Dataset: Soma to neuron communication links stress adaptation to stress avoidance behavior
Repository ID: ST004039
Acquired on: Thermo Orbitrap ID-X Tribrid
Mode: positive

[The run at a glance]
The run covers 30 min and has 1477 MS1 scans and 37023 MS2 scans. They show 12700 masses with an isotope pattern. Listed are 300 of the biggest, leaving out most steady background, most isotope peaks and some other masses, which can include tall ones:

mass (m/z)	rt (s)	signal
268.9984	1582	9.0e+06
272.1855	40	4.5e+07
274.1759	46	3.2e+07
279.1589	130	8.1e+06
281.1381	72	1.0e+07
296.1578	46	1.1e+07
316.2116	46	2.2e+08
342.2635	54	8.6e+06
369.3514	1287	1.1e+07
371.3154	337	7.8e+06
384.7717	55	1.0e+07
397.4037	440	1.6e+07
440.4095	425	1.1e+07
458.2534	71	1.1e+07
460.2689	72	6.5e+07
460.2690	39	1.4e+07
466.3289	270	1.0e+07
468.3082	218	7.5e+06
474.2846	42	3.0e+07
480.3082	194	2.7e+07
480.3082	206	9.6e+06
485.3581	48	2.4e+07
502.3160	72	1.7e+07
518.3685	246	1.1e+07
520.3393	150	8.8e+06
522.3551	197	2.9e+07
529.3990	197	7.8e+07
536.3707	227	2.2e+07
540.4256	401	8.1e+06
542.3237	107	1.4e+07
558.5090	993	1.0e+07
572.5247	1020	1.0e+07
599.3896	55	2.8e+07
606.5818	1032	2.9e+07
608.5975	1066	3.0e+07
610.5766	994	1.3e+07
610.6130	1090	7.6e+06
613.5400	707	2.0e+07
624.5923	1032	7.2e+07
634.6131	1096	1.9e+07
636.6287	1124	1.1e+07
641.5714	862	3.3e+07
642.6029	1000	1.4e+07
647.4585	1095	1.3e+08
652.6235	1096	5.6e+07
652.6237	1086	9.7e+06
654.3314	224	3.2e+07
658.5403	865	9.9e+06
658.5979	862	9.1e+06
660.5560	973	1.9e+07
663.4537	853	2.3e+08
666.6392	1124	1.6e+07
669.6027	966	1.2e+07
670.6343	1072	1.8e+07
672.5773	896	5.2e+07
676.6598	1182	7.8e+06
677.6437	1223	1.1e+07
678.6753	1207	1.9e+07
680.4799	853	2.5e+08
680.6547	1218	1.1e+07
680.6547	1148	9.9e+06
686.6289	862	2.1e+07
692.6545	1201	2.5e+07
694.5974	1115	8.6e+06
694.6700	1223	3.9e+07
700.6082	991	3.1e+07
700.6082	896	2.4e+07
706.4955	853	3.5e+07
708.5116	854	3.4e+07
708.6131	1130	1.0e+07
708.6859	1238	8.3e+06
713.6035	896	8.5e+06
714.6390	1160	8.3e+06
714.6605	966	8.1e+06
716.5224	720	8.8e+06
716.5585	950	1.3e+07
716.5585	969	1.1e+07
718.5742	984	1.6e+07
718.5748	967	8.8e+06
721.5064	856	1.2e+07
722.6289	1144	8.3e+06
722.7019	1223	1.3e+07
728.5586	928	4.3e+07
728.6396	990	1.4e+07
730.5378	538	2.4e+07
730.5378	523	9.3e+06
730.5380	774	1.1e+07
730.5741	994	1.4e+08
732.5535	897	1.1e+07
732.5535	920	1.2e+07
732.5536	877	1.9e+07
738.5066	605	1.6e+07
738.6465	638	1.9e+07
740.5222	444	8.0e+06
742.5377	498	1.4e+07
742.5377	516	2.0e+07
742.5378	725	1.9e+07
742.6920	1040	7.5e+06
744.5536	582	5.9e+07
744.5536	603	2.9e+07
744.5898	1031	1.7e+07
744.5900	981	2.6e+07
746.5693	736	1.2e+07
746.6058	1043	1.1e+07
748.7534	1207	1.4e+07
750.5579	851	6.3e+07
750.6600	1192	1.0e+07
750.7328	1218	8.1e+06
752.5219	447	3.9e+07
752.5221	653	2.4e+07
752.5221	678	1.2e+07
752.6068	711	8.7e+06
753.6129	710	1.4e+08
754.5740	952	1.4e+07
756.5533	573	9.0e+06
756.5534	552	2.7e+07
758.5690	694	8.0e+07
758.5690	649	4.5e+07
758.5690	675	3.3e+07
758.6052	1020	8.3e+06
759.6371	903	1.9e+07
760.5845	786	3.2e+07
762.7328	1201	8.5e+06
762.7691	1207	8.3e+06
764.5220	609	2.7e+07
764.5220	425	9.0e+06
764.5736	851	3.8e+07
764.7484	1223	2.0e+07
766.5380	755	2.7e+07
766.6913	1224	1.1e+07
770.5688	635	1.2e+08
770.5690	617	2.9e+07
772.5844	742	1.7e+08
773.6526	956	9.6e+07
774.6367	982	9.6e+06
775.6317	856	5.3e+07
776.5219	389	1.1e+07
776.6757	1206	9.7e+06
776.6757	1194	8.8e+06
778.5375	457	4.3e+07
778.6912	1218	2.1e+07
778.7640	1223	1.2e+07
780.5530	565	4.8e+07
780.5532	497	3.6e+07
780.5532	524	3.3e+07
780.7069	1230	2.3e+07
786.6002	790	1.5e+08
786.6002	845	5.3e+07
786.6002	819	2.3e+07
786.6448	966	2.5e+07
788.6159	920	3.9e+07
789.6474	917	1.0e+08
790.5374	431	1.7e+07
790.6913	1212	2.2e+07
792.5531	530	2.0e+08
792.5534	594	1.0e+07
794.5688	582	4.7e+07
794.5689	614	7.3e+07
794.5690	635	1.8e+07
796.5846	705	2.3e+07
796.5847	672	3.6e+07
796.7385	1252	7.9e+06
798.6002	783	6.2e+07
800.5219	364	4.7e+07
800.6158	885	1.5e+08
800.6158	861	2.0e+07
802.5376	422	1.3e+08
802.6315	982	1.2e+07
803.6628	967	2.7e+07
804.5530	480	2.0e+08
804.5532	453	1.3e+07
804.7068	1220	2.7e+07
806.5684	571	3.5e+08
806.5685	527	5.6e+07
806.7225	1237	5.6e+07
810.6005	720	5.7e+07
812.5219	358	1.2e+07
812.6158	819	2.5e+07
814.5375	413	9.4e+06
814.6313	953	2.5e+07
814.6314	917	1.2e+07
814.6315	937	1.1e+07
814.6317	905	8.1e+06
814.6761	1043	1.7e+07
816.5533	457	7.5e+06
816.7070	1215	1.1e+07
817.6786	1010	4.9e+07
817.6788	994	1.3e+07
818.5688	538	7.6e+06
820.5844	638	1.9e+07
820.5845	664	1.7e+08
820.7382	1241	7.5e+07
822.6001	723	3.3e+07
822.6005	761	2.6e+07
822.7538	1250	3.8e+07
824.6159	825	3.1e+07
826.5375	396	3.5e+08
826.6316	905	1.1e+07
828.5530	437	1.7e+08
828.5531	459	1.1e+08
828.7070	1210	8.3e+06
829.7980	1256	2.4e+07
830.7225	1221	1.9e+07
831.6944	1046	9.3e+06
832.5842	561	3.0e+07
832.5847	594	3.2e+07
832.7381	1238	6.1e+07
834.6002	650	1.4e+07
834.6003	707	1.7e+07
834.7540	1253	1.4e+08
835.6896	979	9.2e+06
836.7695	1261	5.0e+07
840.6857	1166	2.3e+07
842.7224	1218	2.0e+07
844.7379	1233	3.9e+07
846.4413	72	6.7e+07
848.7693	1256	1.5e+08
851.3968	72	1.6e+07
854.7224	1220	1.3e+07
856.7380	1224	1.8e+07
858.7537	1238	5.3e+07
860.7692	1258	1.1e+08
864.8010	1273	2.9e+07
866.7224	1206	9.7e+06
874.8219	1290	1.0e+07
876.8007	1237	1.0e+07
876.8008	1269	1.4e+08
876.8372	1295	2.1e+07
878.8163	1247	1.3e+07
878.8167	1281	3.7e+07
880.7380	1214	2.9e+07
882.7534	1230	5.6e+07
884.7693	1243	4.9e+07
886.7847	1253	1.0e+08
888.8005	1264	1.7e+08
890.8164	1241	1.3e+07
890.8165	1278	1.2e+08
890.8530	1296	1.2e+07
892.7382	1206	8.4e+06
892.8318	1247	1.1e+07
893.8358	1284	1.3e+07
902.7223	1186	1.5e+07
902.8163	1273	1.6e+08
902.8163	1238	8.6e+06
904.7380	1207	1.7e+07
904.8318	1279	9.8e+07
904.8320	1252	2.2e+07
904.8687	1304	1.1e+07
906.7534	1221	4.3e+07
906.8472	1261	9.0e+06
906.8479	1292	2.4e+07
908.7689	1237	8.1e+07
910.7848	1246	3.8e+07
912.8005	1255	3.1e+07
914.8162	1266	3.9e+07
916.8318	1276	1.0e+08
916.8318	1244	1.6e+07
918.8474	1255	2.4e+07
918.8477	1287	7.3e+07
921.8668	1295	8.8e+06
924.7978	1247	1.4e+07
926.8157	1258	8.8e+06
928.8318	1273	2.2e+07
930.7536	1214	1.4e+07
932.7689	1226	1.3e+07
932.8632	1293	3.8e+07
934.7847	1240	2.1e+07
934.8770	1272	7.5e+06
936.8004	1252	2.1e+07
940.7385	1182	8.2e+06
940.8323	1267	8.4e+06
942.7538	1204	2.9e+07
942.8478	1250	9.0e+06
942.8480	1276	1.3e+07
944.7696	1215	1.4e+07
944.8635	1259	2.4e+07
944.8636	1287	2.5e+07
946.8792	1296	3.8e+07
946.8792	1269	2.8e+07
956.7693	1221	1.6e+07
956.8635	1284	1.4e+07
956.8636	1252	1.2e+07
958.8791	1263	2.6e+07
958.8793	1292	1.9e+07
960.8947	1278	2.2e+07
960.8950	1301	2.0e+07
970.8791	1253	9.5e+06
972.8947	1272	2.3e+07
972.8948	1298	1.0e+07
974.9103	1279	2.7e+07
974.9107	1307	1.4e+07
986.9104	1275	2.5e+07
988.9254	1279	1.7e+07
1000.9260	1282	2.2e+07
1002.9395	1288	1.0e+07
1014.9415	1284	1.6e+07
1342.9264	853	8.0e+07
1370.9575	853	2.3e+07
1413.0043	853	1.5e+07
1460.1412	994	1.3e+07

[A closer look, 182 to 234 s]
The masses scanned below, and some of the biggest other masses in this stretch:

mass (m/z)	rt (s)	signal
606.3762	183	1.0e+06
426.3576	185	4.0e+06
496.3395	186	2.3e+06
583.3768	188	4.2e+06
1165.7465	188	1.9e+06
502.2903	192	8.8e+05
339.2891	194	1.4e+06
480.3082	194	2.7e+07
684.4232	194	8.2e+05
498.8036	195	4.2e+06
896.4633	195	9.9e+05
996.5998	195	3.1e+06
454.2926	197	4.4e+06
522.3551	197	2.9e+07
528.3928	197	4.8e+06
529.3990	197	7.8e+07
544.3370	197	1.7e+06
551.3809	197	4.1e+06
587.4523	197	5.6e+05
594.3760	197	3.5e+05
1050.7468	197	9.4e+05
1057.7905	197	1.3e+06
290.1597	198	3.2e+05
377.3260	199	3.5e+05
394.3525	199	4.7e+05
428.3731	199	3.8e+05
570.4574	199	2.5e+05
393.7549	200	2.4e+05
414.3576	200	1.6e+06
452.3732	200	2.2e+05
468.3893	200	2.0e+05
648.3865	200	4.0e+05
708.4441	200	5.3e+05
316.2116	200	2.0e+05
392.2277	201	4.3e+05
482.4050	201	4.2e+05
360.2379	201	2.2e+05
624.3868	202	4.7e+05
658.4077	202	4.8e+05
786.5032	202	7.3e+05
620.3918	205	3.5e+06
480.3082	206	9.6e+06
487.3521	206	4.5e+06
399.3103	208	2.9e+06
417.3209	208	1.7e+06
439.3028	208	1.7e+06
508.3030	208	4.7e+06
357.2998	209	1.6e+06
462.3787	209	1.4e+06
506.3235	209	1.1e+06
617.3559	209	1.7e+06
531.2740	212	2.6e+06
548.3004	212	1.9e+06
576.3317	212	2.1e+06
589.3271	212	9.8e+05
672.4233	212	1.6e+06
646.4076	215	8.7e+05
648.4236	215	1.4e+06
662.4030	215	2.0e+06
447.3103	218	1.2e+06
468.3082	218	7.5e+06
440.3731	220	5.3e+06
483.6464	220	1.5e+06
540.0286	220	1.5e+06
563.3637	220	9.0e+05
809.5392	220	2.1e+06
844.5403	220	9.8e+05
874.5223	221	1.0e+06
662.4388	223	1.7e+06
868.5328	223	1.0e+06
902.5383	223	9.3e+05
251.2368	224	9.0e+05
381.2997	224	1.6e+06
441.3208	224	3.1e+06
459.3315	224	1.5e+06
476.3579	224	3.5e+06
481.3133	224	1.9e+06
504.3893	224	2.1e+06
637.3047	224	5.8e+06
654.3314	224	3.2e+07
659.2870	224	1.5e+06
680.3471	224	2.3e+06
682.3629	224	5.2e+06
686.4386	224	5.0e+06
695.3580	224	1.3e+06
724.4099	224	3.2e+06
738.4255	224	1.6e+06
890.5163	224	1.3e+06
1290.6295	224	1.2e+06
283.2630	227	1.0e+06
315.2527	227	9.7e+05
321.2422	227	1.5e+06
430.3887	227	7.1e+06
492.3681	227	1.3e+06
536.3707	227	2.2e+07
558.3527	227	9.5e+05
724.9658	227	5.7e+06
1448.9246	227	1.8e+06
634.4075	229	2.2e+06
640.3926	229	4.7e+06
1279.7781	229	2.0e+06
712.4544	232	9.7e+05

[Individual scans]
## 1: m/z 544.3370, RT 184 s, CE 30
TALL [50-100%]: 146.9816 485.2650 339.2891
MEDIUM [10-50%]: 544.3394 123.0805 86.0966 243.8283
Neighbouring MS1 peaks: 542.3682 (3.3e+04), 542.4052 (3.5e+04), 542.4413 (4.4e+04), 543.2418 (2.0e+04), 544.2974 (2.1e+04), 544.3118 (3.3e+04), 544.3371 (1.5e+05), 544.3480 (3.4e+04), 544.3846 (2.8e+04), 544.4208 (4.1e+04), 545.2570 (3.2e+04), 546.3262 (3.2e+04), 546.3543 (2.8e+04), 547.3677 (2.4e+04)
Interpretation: C26H52NNaO7P+; most likely C26H52NO7P as [M+Na]+. No structure assigned. Estimated probability 0.98. Likely class: Glycerophospholipids.
Annotated peaks: 544.3394 C26H52NNaO7P+ precursor | 339.2891 C21H39O3+ | 146.9816 C2H5NaO4P+ | 123.0805 C8H11O+ | 86.0966 C5H12N+

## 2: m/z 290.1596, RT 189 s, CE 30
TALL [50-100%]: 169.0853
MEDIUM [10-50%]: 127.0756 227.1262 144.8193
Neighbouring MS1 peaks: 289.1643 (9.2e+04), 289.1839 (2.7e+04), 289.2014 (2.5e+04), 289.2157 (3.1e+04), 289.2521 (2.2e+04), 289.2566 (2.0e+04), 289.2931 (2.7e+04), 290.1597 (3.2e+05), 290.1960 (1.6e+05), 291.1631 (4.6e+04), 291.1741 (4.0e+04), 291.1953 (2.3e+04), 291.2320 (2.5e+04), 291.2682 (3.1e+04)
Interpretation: The ion is C13H24NO6+. Estimated probability 0.98.
Annotated peaks: 169.0853 C9H13O3+ | 127.0756 C7H11O2+
Structure candidates, most likely first: diethyl 2-[(2S)-4-methyl-1-nitropentan-2-yl]propanedioate, CCOC(=O)C(C(=O)OCC)C(CC(C)C)C[N+](=O)[O-] as [M+H]+ 0.26 | 5-methoxycarbonyl-7-(2-methylprop-2-enoyloxy)heptanoic acid, C=C(C)C(=O)OCCC(CCCC(=O)O)C(=O)OC as [M+NH4]+ 0.03 | none of these 0.71

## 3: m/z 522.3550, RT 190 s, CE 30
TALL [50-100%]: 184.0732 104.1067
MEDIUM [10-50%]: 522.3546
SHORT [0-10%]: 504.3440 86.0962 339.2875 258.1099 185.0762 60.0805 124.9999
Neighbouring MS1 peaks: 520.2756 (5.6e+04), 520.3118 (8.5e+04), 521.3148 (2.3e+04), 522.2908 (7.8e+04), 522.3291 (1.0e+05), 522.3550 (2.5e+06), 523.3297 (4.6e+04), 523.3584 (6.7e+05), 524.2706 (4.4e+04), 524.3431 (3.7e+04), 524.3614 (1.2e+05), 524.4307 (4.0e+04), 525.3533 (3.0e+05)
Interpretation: Comes out with scan 1, and the two masses fit one molecule, C26H52NO7P, as [M+Na]+ there and [M+H]+ here. Fragments are those of a lysophosphatidylcholine. Mass fits LPC 18:1, C26H52NO7P, as [M+H]+.
Annotated peaks: 522.3546 C26H53NO7P+ precursor | 504.3440 C26H51NO6P+ (H2O lost) | 184.0732 C5H15NO4P+ | 104.1067 C5H14NO+ | 86.0962 C5H12N+

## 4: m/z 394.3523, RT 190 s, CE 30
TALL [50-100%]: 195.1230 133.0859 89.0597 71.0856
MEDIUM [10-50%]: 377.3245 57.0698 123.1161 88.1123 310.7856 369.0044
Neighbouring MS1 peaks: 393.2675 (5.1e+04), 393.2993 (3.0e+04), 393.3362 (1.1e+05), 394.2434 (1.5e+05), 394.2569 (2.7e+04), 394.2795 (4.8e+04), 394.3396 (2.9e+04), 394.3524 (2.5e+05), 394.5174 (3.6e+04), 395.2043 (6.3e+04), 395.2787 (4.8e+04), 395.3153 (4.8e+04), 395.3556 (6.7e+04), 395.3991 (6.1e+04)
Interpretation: The ion is C21H48NO5+. Estimated probability 0.99. Likely class: Organooxygen compounds.
Annotated peaks: 377.3245 C21H45O5+ (NH3 lost) | 195.1230 C8H19O5+ | 123.1161 C9H15+ | 71.0856 C5H11+ | 57.0698 C4H9+

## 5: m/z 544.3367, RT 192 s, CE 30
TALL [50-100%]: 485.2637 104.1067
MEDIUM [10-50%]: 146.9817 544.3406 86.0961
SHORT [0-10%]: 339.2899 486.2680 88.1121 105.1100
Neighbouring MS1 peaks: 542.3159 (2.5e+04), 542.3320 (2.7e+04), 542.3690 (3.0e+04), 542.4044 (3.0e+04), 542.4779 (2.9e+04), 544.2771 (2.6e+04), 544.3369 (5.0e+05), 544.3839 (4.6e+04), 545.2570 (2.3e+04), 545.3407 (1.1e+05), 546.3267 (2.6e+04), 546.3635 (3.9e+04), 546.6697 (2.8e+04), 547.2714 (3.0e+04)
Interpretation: Elutes with scan 3, and the two masses fit one molecule, C26H52NO7P, as [M+H]+ there and [M+Na]+ here. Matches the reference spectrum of LPC 18:1: C26H52NO7P, ion [M+Na]+. Belongs to lysophosphatidylcholine.
Annotated peaks: 544.3406 C26H52NNaO7P+ precursor | 485.2637 C23H43NaO7P+ (C3H9N lost) | 146.9817 C2H5NaO4P+ | 104.1067 C5H14NO+ | 86.0961 C5H12N+

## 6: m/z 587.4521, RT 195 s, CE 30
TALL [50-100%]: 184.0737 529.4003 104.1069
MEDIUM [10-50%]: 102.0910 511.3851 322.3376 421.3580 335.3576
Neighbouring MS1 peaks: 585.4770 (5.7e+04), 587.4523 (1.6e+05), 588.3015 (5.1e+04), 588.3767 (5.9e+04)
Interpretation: By mass alone: 104.1069 C5H14NO+, 102.0910 C5H12NO+. Often a marker: 104.1069 (choline); isomers are possible.

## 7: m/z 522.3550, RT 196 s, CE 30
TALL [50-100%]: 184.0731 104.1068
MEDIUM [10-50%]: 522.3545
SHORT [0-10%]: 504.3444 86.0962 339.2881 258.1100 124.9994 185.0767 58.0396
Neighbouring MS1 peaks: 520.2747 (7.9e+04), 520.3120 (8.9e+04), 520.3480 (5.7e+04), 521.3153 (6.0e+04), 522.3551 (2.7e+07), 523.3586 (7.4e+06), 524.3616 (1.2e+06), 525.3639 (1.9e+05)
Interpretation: Appears at about the same time as scan 1, and together they fit one molecule, C26H52NO7P, as [M+Na]+ there and [M+H]+ here. LPC 18:1, C26H52NO7P, [M+H]+; lysophosphatidylcholine by its class-specific fragments.
Annotated peaks: 522.3545 C26H53NO7P+ precursor | 504.3444 C26H51NO6P+ (H2O lost) | 184.0731 C5H15NO4P+ | 104.1068 C5H14NO+ | 86.0962 C5H12N+

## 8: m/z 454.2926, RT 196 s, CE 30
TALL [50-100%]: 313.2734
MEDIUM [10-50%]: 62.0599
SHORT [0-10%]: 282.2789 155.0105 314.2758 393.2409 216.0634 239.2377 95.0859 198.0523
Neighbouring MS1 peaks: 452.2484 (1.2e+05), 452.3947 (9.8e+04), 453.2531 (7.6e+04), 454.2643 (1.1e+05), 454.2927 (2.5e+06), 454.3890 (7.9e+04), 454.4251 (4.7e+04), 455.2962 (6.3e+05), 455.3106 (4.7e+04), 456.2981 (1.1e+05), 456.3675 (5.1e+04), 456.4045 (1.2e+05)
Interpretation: [M+H]+ of LPE 16:0, C21H44NO7P (rule-based lipid annotation).
Annotated peaks: 313.2734 C19H37O3+ | 282.2789 C18H36NO+ | 155.0105 C3H8O5P+ | 62.0599 C2H8NO+

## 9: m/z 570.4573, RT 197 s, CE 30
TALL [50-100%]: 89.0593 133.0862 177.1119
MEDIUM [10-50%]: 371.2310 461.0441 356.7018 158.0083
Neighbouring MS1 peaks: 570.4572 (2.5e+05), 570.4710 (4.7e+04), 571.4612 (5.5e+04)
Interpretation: C29H64NO9+; most likely C29H60O9 as [M+NH4]+. No structure assigned. Estimated probability 0.93.
Annotated peaks: 177.1119 C8H17O4+ | 133.0862 C6H13O3+ | 89.0593 C4H9O2+
Structure candidates for C29H60O9 [M+NH4]+, most likely first: CCCCCCCCCCCC(C)OCCOCCOCCOCCOCCOCCOCCOCCO 0.26 | CCCCCCCCCCCCCOCCOCCOCCOCCOCCOCCOCCOCCO 0.14 | CCCCCCCCCCC(CC)OCCOCCOCCOCCOCCOCCOCCOCCO (in silico) 0.04 | CCCCCCC(CCCCCC)OCCOCCOCCOCCOCCOCCOCCOCCO (in silico) 0.03 | none of these 0.53

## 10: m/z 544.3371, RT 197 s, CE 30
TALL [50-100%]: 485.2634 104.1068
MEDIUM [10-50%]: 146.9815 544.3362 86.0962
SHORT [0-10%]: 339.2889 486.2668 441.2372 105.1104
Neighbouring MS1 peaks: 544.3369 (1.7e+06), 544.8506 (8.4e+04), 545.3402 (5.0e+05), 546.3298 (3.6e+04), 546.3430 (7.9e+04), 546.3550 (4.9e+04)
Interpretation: Appears at about the same time as scan 3, and the two masses fit one molecule, C26H52NO7P, as [M+H]+ there and [M+Na]+ here. C26H52NO7P, seen as [M+Na]+: LPC 18:1. Compound class: lysophosphatidylcholine.
Annotated peaks: 544.3362 C26H52NNaO7P+ precursor | 485.2634 C23H43NaO7P+ (C3H9N lost) | 441.2372 C21H39NaO6P+ | 339.2889 C21H39O3+ | 146.9815 C2H5NaO4P+ | 104.1068 C5H14NO+ | 86.0962 C5H12N+

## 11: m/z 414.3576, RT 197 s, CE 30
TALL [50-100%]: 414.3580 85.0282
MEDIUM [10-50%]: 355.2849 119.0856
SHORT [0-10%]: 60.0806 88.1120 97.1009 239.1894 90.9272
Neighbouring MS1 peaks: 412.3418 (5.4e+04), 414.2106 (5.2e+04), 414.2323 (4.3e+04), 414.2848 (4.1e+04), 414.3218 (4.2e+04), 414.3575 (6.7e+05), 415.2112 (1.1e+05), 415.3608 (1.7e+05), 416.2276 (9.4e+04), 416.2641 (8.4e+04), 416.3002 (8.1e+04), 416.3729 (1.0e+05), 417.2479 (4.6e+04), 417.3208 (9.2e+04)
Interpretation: Lipid: CAR 17:0 (C24H47NO4, [M+H]+).
Annotated peaks: 414.3580 C24H48NO4+ precursor | 119.0856 C9H11+ | 97.1009 C7H13+ | 88.1120 C5H14N+ | 85.0282 C4H5O2+ | 60.0806 C3H10N+

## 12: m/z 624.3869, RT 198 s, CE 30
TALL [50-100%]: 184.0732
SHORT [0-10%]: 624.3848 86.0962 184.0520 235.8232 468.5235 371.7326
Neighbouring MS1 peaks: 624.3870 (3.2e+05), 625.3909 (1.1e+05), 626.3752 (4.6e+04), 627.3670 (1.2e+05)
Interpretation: The ion is C30H59NO10P+. Estimated probability 0.99. Likely class: Glycerophospholipids.
Annotated peaks: 624.3848 C30H59NO10P+ precursor | 184.0732 C5H15NO4P+

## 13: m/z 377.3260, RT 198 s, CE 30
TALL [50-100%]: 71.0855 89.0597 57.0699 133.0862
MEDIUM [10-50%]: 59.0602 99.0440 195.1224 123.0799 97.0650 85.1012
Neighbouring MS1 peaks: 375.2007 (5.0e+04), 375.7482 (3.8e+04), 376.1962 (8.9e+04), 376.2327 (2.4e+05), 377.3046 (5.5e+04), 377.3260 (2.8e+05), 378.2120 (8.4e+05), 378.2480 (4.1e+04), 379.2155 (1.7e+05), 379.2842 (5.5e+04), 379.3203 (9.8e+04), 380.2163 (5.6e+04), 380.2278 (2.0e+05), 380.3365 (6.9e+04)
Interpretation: C21H45O5+; most likely C21H44O5 as [M+H]+. No structure assigned. Estimated probability 0.88.
Annotated peaks: 195.1224 C8H19O5+ | 123.0799 C8H11O+ | 99.0440 C5H7O2+ | 97.0650 C6H9O+ | 85.1012 C6H13+ | 71.0855 C5H11+ | 57.0699 C4H9+
Structure candidates for C21H44O5 [M+H]+, most likely first: 2-[2-[2-(2-tridecoxyethoxy)ethoxy]ethoxy]ethanol, CCCCCCCCCCCCCOCCOCCOCCOCCO 0.32 | none of these 0.68

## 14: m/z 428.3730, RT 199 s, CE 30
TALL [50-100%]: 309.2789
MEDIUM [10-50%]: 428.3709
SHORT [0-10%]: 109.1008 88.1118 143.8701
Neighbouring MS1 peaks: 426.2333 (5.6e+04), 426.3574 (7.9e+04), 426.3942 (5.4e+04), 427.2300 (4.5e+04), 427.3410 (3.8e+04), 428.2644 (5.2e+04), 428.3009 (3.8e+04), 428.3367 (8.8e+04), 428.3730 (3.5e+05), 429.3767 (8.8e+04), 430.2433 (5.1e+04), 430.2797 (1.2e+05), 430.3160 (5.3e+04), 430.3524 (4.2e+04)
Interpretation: The ion is C25H50NO4+. Estimated probability 0.97.
Annotated peaks: 428.3709 C25H50NO4+ precursor | 309.2789 C20H37O2+ | 109.1008 C8H13+ | 88.1118 C5H14N+

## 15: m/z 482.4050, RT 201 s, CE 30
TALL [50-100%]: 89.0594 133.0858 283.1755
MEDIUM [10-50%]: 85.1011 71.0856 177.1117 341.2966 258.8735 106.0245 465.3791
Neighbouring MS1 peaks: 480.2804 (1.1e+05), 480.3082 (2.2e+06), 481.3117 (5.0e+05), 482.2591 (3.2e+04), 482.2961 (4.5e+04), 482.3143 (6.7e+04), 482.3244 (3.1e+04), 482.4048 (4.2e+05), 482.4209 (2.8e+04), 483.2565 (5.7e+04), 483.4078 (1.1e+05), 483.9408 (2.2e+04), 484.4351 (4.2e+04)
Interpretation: C25H56NO7+; most likely C25H52O7 as [M+NH4]+. No structure assigned. Estimated probability 0.93. Likely class: Organooxygen compounds.
Annotated peaks: 283.1755 C12H27O7+ | 85.1011 C6H13+ | 71.0856 C5H11+

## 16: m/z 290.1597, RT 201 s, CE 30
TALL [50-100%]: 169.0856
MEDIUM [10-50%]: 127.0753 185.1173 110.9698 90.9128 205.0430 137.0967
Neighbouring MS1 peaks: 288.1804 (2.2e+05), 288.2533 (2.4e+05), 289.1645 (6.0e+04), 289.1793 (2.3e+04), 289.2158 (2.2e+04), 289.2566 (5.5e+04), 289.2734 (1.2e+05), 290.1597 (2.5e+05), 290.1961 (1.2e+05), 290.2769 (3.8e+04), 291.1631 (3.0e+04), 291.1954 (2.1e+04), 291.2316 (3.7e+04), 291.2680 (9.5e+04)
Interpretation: C13H24NO6+; most likely C13H20O6 as [M+NH4]+. No structure assigned. Estimated probability 0.88.
Annotated peaks: 185.1173 C10H17O3+ | 169.0856 C9H13O3+ | 137.0967 C9H13O+ | 127.0753 C7H11O2+

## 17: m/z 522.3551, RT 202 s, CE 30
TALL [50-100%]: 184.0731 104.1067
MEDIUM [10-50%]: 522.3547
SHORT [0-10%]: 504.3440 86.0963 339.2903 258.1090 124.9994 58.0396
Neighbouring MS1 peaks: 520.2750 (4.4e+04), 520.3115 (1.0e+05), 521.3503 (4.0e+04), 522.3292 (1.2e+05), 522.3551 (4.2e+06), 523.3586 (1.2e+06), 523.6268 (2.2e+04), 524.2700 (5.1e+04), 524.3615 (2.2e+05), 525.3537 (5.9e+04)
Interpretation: This mass peaks at the same time as that of scan 1, and together they fit one molecule, C26H52NO7P, as [M+Na]+ there and [M+H]+ here. lysophosphatidylcholine; LPC 18:1; C26H52NO7P; [M+H]+. The chain is known only by its carbons and double bonds.
Annotated peaks: 522.3547 C26H53NO7P+ precursor | 504.3440 C26H51NO6P+ (H2O lost) | 184.0731 C5H15NO4P+ | 104.1067 C5H14NO+ | 86.0963 C5H12N+

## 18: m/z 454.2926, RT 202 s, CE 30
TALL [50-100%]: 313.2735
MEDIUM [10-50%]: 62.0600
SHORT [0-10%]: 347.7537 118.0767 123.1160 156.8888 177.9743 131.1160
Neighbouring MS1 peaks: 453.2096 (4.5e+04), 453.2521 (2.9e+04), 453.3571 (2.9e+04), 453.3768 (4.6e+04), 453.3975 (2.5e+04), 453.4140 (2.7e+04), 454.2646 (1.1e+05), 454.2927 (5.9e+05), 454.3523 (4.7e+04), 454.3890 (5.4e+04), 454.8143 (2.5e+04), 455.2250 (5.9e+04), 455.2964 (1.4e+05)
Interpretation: lysophosphatidylethanolamine; LPE 16:0; C21H44NO7P; [M+H]+.
Annotated peaks: 313.2735 C19H37O3+ | 123.1160 C9H15+ | 62.0600 C2H8NO+

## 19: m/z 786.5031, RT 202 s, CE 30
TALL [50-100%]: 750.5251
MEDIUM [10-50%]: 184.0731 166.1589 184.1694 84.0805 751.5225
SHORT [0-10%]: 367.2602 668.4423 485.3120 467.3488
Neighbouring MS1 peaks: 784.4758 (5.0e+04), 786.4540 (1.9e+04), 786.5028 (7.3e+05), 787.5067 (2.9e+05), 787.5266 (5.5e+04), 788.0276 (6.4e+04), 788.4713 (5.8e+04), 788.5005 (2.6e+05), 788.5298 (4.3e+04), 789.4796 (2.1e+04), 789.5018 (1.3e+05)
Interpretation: Losses from the precursor: HCl to 750.5251. By mass alone: 166.1589 C11H20N+, 84.0805 C5H10N+. Often a marker: 84.0805 (lysine or pipecolate immonium); isomers are possible.

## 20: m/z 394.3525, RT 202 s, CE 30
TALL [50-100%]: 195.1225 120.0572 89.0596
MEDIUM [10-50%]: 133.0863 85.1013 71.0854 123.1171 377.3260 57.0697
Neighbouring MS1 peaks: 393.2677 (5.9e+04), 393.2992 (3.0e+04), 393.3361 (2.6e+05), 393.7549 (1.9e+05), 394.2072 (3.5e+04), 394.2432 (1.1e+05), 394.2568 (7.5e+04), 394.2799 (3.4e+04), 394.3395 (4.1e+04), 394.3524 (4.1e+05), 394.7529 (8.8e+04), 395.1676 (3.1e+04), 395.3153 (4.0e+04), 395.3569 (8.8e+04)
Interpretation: Elutes with scan 13, and the two masses fit one molecule, C21H44O5, as [M+H]+ there and [M+NH4]+ here. The ion is then C21H48NO5+.
Annotated peaks: 377.3260 C21H45O5+ (NH3 lost) | 195.1225 C8H19O5+ | 123.1171 C9H15+ | 85.1013 C6H13+ | 71.0854 C5H11+ | 57.0697 C4H9+
Structure candidates for C21H44O5 [M+NH4]+, most likely first: 2-[2-[2-(2-tridecoxyethoxy)ethoxy]ethoxy]ethanol, CCCCCCCCCCCCCOCCOCCOCCOCCO 0.12 | 2-[2-[2-(2-tridecan-7-yloxyethoxy)ethoxy]ethoxy]ethanol, CCCCCCC(CCCCCC)OCCOCCOCCOCCO 0.06 | CCCCCCCCCCCC(C)OCCOCCOCCOCCO (in silico) 0.04 | none of these 0.78

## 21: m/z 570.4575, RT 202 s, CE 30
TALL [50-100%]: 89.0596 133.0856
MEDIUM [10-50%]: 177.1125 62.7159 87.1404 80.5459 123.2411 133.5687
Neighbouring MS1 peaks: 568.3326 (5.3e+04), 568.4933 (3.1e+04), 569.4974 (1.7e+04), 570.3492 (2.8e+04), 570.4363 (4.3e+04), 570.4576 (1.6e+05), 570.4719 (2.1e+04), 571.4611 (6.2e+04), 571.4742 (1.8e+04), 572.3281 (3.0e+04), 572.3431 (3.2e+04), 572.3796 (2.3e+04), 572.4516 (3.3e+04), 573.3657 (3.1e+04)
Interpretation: C29H64NO9+; most likely C29H60O9 as [M+NH4]+. No structure assigned. Estimated probability 0.95. Likely class: Organooxygen compounds.
Annotated peaks: 177.1125 C8H17O4+ | 133.0856 C6H13O3+ | 89.0596 C4H9O2+
Structure candidates for C29H60O9 [M+NH4]+, most likely first: CCCCCCCCCCCC(C)OCCOCCOCCOCCOCCOCCOCCOCCO 0.26 | CCCCCCCCCCCCCOCCOCCOCCOCCOCCOCCOCCOCCO 0.14 | CCCCCCCCCCC(CC)OCCOCCOCCOCCOCCOCCOCCOCCO (in silico) 0.04 | CCCCCCC(CCCCCC)OCCOCCOCCOCCOCCOCCOCCOCCO (in silico) 0.03 | none of these 0.53

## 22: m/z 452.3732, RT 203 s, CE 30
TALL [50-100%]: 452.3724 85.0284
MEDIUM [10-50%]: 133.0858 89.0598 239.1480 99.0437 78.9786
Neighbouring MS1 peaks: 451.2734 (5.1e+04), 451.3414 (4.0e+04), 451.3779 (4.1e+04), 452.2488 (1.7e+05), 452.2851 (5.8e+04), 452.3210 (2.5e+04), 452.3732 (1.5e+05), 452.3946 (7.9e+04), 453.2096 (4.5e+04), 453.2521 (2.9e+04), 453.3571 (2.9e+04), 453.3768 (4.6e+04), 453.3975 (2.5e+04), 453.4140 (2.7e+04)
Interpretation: Best ion formula, uncertain: C27H50NO4+. The call may need more than this one scan. Estimated probability 0.84. The spectrum may be mixed.
Annotated peaks: 452.3724 C27H50NO4+ precursor | 99.0437 C5H7O2+ | 85.0284 C4H5O2+

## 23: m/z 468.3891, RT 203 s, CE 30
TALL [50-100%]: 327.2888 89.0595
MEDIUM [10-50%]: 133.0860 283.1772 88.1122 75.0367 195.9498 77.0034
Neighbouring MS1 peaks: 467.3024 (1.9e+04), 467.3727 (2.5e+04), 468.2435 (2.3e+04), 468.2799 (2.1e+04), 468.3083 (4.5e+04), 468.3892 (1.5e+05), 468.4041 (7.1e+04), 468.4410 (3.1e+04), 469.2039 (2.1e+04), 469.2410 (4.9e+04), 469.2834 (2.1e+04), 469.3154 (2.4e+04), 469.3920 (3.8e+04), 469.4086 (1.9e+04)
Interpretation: The ion is C24H54NO7+. The spectrum may be mixed.

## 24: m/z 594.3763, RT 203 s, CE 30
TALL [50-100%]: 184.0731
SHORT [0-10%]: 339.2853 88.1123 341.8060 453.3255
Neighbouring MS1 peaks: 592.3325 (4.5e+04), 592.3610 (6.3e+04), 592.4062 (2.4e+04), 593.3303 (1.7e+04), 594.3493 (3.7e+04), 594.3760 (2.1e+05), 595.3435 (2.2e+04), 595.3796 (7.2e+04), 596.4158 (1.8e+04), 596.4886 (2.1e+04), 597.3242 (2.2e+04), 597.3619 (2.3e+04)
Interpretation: The ion is C29H57NO9P+. Estimated probability 0.93.
Annotated peaks: 184.0731 C5H15NO4P+ | 88.1123 C5H14N+

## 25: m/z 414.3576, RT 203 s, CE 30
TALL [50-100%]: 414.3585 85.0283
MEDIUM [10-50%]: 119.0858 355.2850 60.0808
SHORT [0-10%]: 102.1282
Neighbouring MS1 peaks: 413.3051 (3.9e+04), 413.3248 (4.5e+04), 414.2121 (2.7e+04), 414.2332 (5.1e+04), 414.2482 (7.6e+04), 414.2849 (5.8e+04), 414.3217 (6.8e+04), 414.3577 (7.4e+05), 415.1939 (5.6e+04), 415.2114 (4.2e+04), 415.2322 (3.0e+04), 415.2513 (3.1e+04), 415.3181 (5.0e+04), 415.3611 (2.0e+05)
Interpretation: CAR 17:0, C24H47NO4, [M+H]+; acylcarnitine by its class-specific fragments.
Annotated peaks: 414.3585 C24H48NO4+ precursor | 119.0858 C9H11+ | 102.1282 C6H16N+ | 85.0283 C4H5O2+ | 60.0808 C3H10N+

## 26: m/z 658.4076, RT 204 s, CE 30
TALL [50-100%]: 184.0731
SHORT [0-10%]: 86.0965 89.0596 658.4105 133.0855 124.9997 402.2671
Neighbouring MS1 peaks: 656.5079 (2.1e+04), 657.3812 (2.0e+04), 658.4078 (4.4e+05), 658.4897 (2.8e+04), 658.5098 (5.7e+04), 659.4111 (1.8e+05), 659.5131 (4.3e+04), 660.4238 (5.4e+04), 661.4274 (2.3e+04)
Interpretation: A weak lead: PS O-28:4, C34H60NO9P, [M+H]+. Estimated probability 0.57.
Annotated peaks: 658.4105 C34H61NO9P+ precursor | 184.0731 C5H15NO4P+

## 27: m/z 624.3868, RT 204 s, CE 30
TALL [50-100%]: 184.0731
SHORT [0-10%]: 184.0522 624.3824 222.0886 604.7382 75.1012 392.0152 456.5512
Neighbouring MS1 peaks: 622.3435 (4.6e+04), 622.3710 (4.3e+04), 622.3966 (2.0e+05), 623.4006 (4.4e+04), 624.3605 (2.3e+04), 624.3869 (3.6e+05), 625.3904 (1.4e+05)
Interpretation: A weak lead: PS 24:0, C30H58NO10P, [M+H]+. Estimated probability 0.65.
Annotated peaks: 624.3824 C30H59NO10P+ precursor | 184.0731 C5H15NO4P+

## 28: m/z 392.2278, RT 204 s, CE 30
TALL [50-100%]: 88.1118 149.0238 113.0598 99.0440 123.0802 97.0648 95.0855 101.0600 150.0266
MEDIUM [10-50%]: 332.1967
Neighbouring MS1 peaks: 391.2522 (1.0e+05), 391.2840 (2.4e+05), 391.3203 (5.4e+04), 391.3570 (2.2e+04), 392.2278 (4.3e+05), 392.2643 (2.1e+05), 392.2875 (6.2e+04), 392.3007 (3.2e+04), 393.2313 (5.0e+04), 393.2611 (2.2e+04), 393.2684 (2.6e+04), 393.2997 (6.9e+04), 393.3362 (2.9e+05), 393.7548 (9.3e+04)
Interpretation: Best ion formula, uncertain: C18H34NO8+. Estimated probability 0.74.
Annotated peaks: 149.0238 C8H5O3+ | 123.0802 C8H11O+ | 113.0598 C6H9O2+ | 101.0600 C5H9O2+ | 99.0440 C5H7O2+ | 97.0648 C6H9O+ | 95.0855 C7H11+ | 88.1118 C5H14N+

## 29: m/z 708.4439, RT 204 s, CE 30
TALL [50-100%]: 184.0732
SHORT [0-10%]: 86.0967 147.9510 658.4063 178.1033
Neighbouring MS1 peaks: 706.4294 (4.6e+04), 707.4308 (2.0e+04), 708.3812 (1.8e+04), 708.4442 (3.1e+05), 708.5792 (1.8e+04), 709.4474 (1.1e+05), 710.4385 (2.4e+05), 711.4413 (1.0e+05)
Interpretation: Formula candidates: C35H67NO11P+, score 0.73. The first would be C35H66NO11P as [M+H]+.

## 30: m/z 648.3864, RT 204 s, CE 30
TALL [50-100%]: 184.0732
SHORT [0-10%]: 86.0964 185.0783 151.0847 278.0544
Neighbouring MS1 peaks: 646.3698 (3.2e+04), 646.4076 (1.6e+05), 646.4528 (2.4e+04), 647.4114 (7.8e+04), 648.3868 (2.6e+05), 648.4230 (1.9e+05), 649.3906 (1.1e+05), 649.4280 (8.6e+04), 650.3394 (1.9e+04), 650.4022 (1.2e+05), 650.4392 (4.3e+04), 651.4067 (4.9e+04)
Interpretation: A weak lead: PC 24:3;O2, C32H58NO10P, [M+H]+. Estimated probability 0.57.
Annotated peaks: 184.0732 C5H15NO4P+

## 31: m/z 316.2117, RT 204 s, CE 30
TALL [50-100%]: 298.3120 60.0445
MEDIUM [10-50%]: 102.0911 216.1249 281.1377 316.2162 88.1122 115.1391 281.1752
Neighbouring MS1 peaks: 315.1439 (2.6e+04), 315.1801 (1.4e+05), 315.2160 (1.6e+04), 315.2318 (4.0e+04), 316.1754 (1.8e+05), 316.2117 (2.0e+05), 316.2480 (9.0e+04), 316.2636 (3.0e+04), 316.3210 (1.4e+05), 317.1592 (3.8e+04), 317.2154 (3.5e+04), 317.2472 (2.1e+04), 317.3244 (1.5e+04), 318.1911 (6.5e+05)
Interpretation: The ion is C16H30NO5+. A better scan would help confirm this. The spectrum may be mixed.

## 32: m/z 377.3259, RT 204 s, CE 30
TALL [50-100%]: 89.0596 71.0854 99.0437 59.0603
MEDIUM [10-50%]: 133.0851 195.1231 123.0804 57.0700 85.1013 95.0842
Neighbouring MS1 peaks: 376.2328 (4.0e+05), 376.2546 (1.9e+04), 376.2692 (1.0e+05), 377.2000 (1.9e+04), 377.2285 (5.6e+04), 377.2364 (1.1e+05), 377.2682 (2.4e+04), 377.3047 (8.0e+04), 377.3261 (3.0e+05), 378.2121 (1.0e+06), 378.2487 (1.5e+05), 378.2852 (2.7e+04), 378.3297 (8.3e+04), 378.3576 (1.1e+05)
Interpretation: C21H45O5+; most likely C21H44O5 as [M+H]+. No structure assigned. Estimated probability 0.96. Likely class: Organooxygen compounds.
Annotated peaks: 195.1231 C8H19O5+ | 123.0804 C8H11O+ | 99.0437 C5H7O2+ | 85.1013 C6H13+ | 71.0854 C5H11+ | 57.0700 C4H9+
Structure candidates for C21H44O5 [M+H]+, most likely first: 2-[2-[2-(2-tridecoxyethoxy)ethoxy]ethoxy]ethanol, CCCCCCCCCCCCCOCCOCCOCCOCCO 0.48 | none of these 0.52

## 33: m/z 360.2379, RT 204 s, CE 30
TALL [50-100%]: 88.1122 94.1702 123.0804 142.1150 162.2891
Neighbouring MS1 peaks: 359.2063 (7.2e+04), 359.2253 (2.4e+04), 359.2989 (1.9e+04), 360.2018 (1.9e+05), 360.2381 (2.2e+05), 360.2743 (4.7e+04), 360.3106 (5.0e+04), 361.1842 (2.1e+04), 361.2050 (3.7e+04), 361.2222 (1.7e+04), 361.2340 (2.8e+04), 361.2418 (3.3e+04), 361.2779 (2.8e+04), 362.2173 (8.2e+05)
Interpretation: Best ion formula, uncertain: C18H34NO6+. A better scan would help confirm this. Some main peaks are unassigned, so the spectrum may be mixed. The spectrum may be mixed.

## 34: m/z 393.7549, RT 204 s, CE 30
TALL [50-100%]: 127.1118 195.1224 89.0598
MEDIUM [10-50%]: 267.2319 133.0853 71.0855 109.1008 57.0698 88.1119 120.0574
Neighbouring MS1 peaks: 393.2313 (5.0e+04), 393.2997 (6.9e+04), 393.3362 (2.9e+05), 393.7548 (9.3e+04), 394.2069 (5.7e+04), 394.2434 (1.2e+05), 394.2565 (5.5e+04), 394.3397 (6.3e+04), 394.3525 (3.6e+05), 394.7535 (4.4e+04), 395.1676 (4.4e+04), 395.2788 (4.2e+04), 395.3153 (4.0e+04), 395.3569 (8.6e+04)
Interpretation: By mass alone: 133.0853 C6H13O3+, 127.1118 C8H15O+, 109.1008 C8H13+, 89.0598 C4H9O2+, 88.1119 C5H14N+, 71.0855 C5H11+, 57.0698 C4H9+. Often a marker: 133.0853 (polyethylene glycol unit), 89.0598 (polyethylene glycol unit); isomers are possible. The spectrum may be mixed.

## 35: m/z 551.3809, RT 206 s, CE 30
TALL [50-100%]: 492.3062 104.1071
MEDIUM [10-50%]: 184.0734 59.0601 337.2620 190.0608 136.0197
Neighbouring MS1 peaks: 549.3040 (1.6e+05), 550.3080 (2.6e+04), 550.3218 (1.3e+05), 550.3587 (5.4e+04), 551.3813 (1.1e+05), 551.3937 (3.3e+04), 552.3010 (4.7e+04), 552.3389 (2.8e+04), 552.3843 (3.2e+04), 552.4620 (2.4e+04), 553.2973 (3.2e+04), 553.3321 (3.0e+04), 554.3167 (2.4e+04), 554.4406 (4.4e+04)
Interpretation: Losses from the precursor: C3H9N to 492.3062. By mass alone: 104.1071 C5H14NO+, 59.0601 C2H7N2+. Often a marker: 104.1071 (choline); isomers are possible.

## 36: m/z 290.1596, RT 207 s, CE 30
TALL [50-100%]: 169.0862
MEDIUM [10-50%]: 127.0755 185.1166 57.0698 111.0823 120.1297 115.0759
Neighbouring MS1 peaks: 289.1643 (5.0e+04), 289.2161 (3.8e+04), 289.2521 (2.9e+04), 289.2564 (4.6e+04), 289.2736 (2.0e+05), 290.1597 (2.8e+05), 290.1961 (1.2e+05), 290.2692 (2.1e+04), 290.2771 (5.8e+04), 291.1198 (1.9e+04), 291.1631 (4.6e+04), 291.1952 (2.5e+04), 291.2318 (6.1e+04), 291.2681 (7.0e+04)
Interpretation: Best ion formula, uncertain: C13H24NO6+. Estimated probability 0.83.
Annotated peaks: 185.1166 C10H17O3+ | 169.0862 C9H13O3+ | 127.0755 C7H11O2+ | 115.0759 C6H11O2+ | 57.0698 C4H9+
Structure candidates for C13H23NO6 [M+H]+, most likely first: diethyl 2-[(2S)-4-methyl-1-nitropentan-2-yl]propanedioate, CCOC(=O)C(C(=O)OCC)C(CC(C)C)C[N+](=O)[O-] 0.10 | CCOC(=O)C(C(=O)OCC)C(C[N+](=O)[O-])C(C)(C)C 0.04 | none of these 0.86

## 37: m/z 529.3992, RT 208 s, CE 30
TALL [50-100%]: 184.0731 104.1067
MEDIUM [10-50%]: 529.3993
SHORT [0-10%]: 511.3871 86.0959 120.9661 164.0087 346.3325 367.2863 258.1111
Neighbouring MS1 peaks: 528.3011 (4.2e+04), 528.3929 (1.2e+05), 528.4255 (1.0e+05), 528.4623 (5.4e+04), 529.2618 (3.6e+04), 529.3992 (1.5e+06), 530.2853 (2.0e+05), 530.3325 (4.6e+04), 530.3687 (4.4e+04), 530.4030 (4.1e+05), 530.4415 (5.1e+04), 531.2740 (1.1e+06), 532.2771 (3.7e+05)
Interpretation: Level 4: C32H53N2O4+.
Annotated peaks: 529.3993 C32H53N2O4+ precursor | 511.3871 C32H51N2O3+ (H2O lost) | 104.1067 C5H14NO+ | 86.0959 C5H12N+

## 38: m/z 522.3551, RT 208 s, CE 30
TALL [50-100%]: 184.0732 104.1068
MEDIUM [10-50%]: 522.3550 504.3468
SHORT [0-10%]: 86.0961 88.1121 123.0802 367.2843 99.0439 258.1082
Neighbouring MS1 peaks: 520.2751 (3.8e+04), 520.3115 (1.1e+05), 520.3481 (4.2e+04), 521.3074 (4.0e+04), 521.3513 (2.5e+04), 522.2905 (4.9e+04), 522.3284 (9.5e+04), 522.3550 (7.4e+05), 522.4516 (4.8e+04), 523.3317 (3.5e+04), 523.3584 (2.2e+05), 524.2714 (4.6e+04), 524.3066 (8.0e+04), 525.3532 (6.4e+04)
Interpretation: This mass peaks at the same time as that of scan 1, and the two masses fit one molecule, C26H52NO7P, as [M+Na]+ there and [M+H]+ here. Level 3: LPC 18:1 | C26H52NO7P | [M+H]+. Double-bond position and branching are not determined.
Annotated peaks: 522.3550 C26H53NO7P+ precursor | 184.0732 C5H15NO4P+ | 104.1068 C5H14NO+ | 88.1121 C5H14N+ | 86.0961 C5H12N+

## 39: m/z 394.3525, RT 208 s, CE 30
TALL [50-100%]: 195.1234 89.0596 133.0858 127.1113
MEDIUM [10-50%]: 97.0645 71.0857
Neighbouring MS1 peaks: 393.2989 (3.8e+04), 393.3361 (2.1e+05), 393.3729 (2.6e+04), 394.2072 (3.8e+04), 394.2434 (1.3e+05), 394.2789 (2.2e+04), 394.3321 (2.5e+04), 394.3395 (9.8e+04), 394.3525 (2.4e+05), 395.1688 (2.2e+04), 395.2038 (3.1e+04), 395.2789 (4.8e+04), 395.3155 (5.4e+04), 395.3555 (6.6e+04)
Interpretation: Appears at about the same time as scan 13, and the two masses fit one molecule, C21H44O5, as [M+H]+ there and [M+NH4]+ here. So this ion is probably C21H48NO5+.
Annotated peaks: 127.1113 C8H15O+ | 97.0645 C6H9O+ | 71.0857 C5H11+
Structure candidates for C21H44O5 [M+NH4]+, most likely first: 2-[2-[2-(2-tridecoxyethoxy)ethoxy]ethoxy]ethanol, CCCCCCCCCCCCCOCCOCCOCCOCCO 0.13 | 2-[2-[2-(2-tridecan-7-yloxyethoxy)ethoxy]ethoxy]ethanol, CCCCCCC(CCCCCC)OCCOCCOCCOCCO 0.06 | CCCCCCCCCCCC(C)OCCOCCOCCOCCO (in silico) 0.04 | none of these 0.77

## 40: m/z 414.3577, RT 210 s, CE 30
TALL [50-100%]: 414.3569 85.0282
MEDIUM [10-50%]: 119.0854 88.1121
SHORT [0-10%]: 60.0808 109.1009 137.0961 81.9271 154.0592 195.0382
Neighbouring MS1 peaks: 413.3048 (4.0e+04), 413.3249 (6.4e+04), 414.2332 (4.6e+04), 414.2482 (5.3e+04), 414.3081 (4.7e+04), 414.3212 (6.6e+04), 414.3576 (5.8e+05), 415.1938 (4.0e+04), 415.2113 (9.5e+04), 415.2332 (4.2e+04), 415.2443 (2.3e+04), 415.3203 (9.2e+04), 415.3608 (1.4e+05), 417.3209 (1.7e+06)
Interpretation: Best ion formula, uncertain: C24H48NO4+. Estimated probability 0.59.
Annotated peaks: 414.3569 C24H48NO4+ precursor | 137.0961 C9H13O+ | 119.0854 C9H11+ | 109.1009 C8H13+ | 88.1121 C5H14N+ | 85.0282 C4H5O2+ | 60.0808 C3H10N+

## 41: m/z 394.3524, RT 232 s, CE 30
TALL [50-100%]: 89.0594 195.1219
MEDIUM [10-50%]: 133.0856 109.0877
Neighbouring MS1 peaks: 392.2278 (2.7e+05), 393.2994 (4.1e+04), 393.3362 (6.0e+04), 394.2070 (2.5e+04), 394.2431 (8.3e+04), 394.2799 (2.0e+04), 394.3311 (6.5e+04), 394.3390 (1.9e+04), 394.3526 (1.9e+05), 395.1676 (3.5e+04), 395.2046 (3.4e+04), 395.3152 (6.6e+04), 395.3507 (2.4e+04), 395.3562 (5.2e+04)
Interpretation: This mass peaks at the same time as that of scan 13, and together they fit one molecule, C21H44O5, as [M+H]+ there and [M+NH4]+ here. That would make the ion C21H48NO5+.
Annotated peaks: 195.1219 C8H19O5+

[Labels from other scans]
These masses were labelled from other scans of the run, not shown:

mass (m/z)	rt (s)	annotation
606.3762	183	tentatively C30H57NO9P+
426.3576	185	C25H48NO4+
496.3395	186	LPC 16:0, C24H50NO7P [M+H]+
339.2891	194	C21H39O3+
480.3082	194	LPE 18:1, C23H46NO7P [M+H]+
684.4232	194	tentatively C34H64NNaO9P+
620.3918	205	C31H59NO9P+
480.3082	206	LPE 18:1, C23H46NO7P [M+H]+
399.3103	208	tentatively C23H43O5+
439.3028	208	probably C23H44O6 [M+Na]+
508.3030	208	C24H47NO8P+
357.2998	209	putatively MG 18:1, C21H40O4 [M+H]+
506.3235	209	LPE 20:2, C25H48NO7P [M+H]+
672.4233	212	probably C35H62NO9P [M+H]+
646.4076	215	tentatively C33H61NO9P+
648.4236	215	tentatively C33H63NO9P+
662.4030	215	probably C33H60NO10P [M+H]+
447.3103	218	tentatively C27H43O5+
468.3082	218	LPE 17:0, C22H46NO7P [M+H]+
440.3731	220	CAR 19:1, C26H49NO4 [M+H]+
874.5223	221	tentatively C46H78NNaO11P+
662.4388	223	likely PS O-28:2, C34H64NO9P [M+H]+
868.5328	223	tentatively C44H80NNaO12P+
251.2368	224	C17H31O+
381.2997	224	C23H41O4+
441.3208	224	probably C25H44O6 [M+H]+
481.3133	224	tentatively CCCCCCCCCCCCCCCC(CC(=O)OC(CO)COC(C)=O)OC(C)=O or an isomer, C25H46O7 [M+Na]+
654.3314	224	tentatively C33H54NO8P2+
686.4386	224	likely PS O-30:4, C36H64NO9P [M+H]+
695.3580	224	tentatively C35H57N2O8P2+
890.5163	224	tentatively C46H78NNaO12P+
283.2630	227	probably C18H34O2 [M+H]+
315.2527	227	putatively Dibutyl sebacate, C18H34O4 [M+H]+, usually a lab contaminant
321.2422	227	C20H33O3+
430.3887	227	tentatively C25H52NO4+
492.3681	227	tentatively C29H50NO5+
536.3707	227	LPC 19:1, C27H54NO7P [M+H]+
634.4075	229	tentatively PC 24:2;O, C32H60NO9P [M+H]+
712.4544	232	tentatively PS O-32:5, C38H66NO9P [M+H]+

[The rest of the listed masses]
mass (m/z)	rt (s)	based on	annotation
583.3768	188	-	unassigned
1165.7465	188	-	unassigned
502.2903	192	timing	probably [M+Na]+ of the molecule that gives 480.3082 (LPE 18:1)
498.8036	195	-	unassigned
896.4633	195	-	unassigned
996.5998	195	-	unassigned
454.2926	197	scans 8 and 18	LPE 16:0, C21H44NO7P [M+H]+
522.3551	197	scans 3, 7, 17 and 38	LPC 18:1, C26H52NO7P [M+H]+
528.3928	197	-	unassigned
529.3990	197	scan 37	C32H53N2O4+, which with 551.3809 and 1057.7905 fits [M+H]+ of C32H52N2O4
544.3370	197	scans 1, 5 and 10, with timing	probably [M+Na]+ of the molecule that gives 522.3551 (LPC 18:1)
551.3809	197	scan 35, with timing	probably [M+Na]+ of the molecule that gives 529.3990 (C32H52N2O4)
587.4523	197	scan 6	unassigned
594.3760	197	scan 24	C29H57NO9P+
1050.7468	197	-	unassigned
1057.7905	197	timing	probably [2M+H]+ of the molecule that gives 529.3990 (C32H52N2O4)
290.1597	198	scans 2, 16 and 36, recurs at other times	probably C13H20O6 [M+NH4]+ (perhaps background, or a peak's tail)
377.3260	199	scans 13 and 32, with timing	probably [M+H]+ of the molecule that gives 394.3525 (C21H44O5)
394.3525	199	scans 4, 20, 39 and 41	probably C21H44O5 [M+NH4]+ (the spectrum may be mixed)
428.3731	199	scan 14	C25H50NO4+
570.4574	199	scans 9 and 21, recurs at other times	probably C29H60O9 [M+NH4]+ (perhaps background, or a peak's tail)
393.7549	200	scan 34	unassigned
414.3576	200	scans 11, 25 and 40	CAR 17:0, C24H47NO4 [M+H]+
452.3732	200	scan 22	tentatively C27H50NO4+ (the spectrum may be mixed)
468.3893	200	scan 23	probably C24H54NO7+ (the spectrum may be mixed)
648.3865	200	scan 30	tentatively PC 24:3;O2, C32H58NO10P [M+H]+
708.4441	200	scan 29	unassigned
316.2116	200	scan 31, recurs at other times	probably C16H30NO5+ (the spectrum may be mixed) (perhaps background, or a peak's tail)
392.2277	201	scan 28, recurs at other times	tentatively C18H34NO8+ (perhaps background, or a peak's tail)
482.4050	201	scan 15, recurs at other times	probably C25H52O7 [M+NH4]+ (perhaps background, or a peak's tail)
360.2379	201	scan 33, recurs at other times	tentatively C18H34NO6+ (the spectrum may be mixed) (perhaps background, or a peak's tail)
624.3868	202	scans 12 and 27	tentatively PS 24:0, C30H58NO10P [M+H]+
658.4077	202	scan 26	tentatively PS O-28:4, C34H60NO9P [M+H]+
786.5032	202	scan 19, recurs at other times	unassigned (perhaps background, or a peak's tail)
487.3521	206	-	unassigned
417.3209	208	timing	probably [M+H]+ of the molecule that gives 439.3028 (C23H44O6)
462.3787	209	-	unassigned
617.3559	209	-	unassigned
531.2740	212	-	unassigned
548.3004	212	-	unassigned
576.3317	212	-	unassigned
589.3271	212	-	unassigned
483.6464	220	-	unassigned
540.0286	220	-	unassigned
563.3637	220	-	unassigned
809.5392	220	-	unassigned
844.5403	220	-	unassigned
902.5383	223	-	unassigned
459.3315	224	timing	probably [M+H]+ of the molecule that gives 481.3133 (C25H46O7)
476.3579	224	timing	probably [M+NH4]+ of the molecule that gives 481.3133 (C25H46O7)
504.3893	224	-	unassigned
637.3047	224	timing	probably [M+H]+ of the molecule that gives 654.3314 (tentatively C33H50O8P2)
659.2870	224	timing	probably [M+Na]+ of the molecule that gives 654.3314 (tentatively C33H50O8P2)
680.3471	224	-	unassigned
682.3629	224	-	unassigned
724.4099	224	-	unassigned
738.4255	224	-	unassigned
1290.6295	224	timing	probably [2M+NH4]+ of the molecule that gives 654.3314 (tentatively C33H50O8P2)
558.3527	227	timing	probably [M+Na]+ of the molecule that gives 536.3707 (LPC 19:1)
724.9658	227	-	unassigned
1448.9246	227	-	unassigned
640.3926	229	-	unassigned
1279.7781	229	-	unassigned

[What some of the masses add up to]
- At 194 s, 2 masses probably come from one molecule, LPE 18:1 (C23H46NO7P): 480.3082 [M+H]+ and 502.2903 [M+Na]+.
- At 197 s, 2 masses probably come from one molecule, LPC 18:1 (C26H52NO7P): 522.3551 [M+H]+ and 544.3370 [M+Na]+.
- At 197 s, 3 masses probably come from one molecule, C32H52N2O4: 529.3990 [M+H]+, 551.3809 [M+Na]+ and 1057.7905 [2M+H]+.
- At 199 s, 2 masses probably come from one molecule, C21H44O5: 394.3525 [M+NH4]+ and 377.3260 [M+H]+.
- At 208 s, 2 masses probably come from one molecule, C23H44O6: 439.3028 [M+Na]+ and 417.3209 [M+H]+.
- At 224 s, 3 masses probably come from one molecule, tentatively CCCCCCCCCCCCCCCC(CC(=O)OC(CO)COC(C)=O)OC(C)=O or an isomer (C25H46O7): 481.3133 [M+Na]+, 459.3315 [M+H]+ and 476.3579 [M+NH4]+.
- At 224 s, 4 masses probably come from one molecule, C33H50O8P2: 654.3314 [M+NH4]+, 637.3047 [M+H]+, 659.2870 [M+Na]+ and 1290.6295 [2M+NH4]+.
- At 227 s, 2 masses probably come from one molecule, LPC 19:1 (C27H54NO7P): 536.3707 [M+H]+ and 558.3527 [M+Na]+.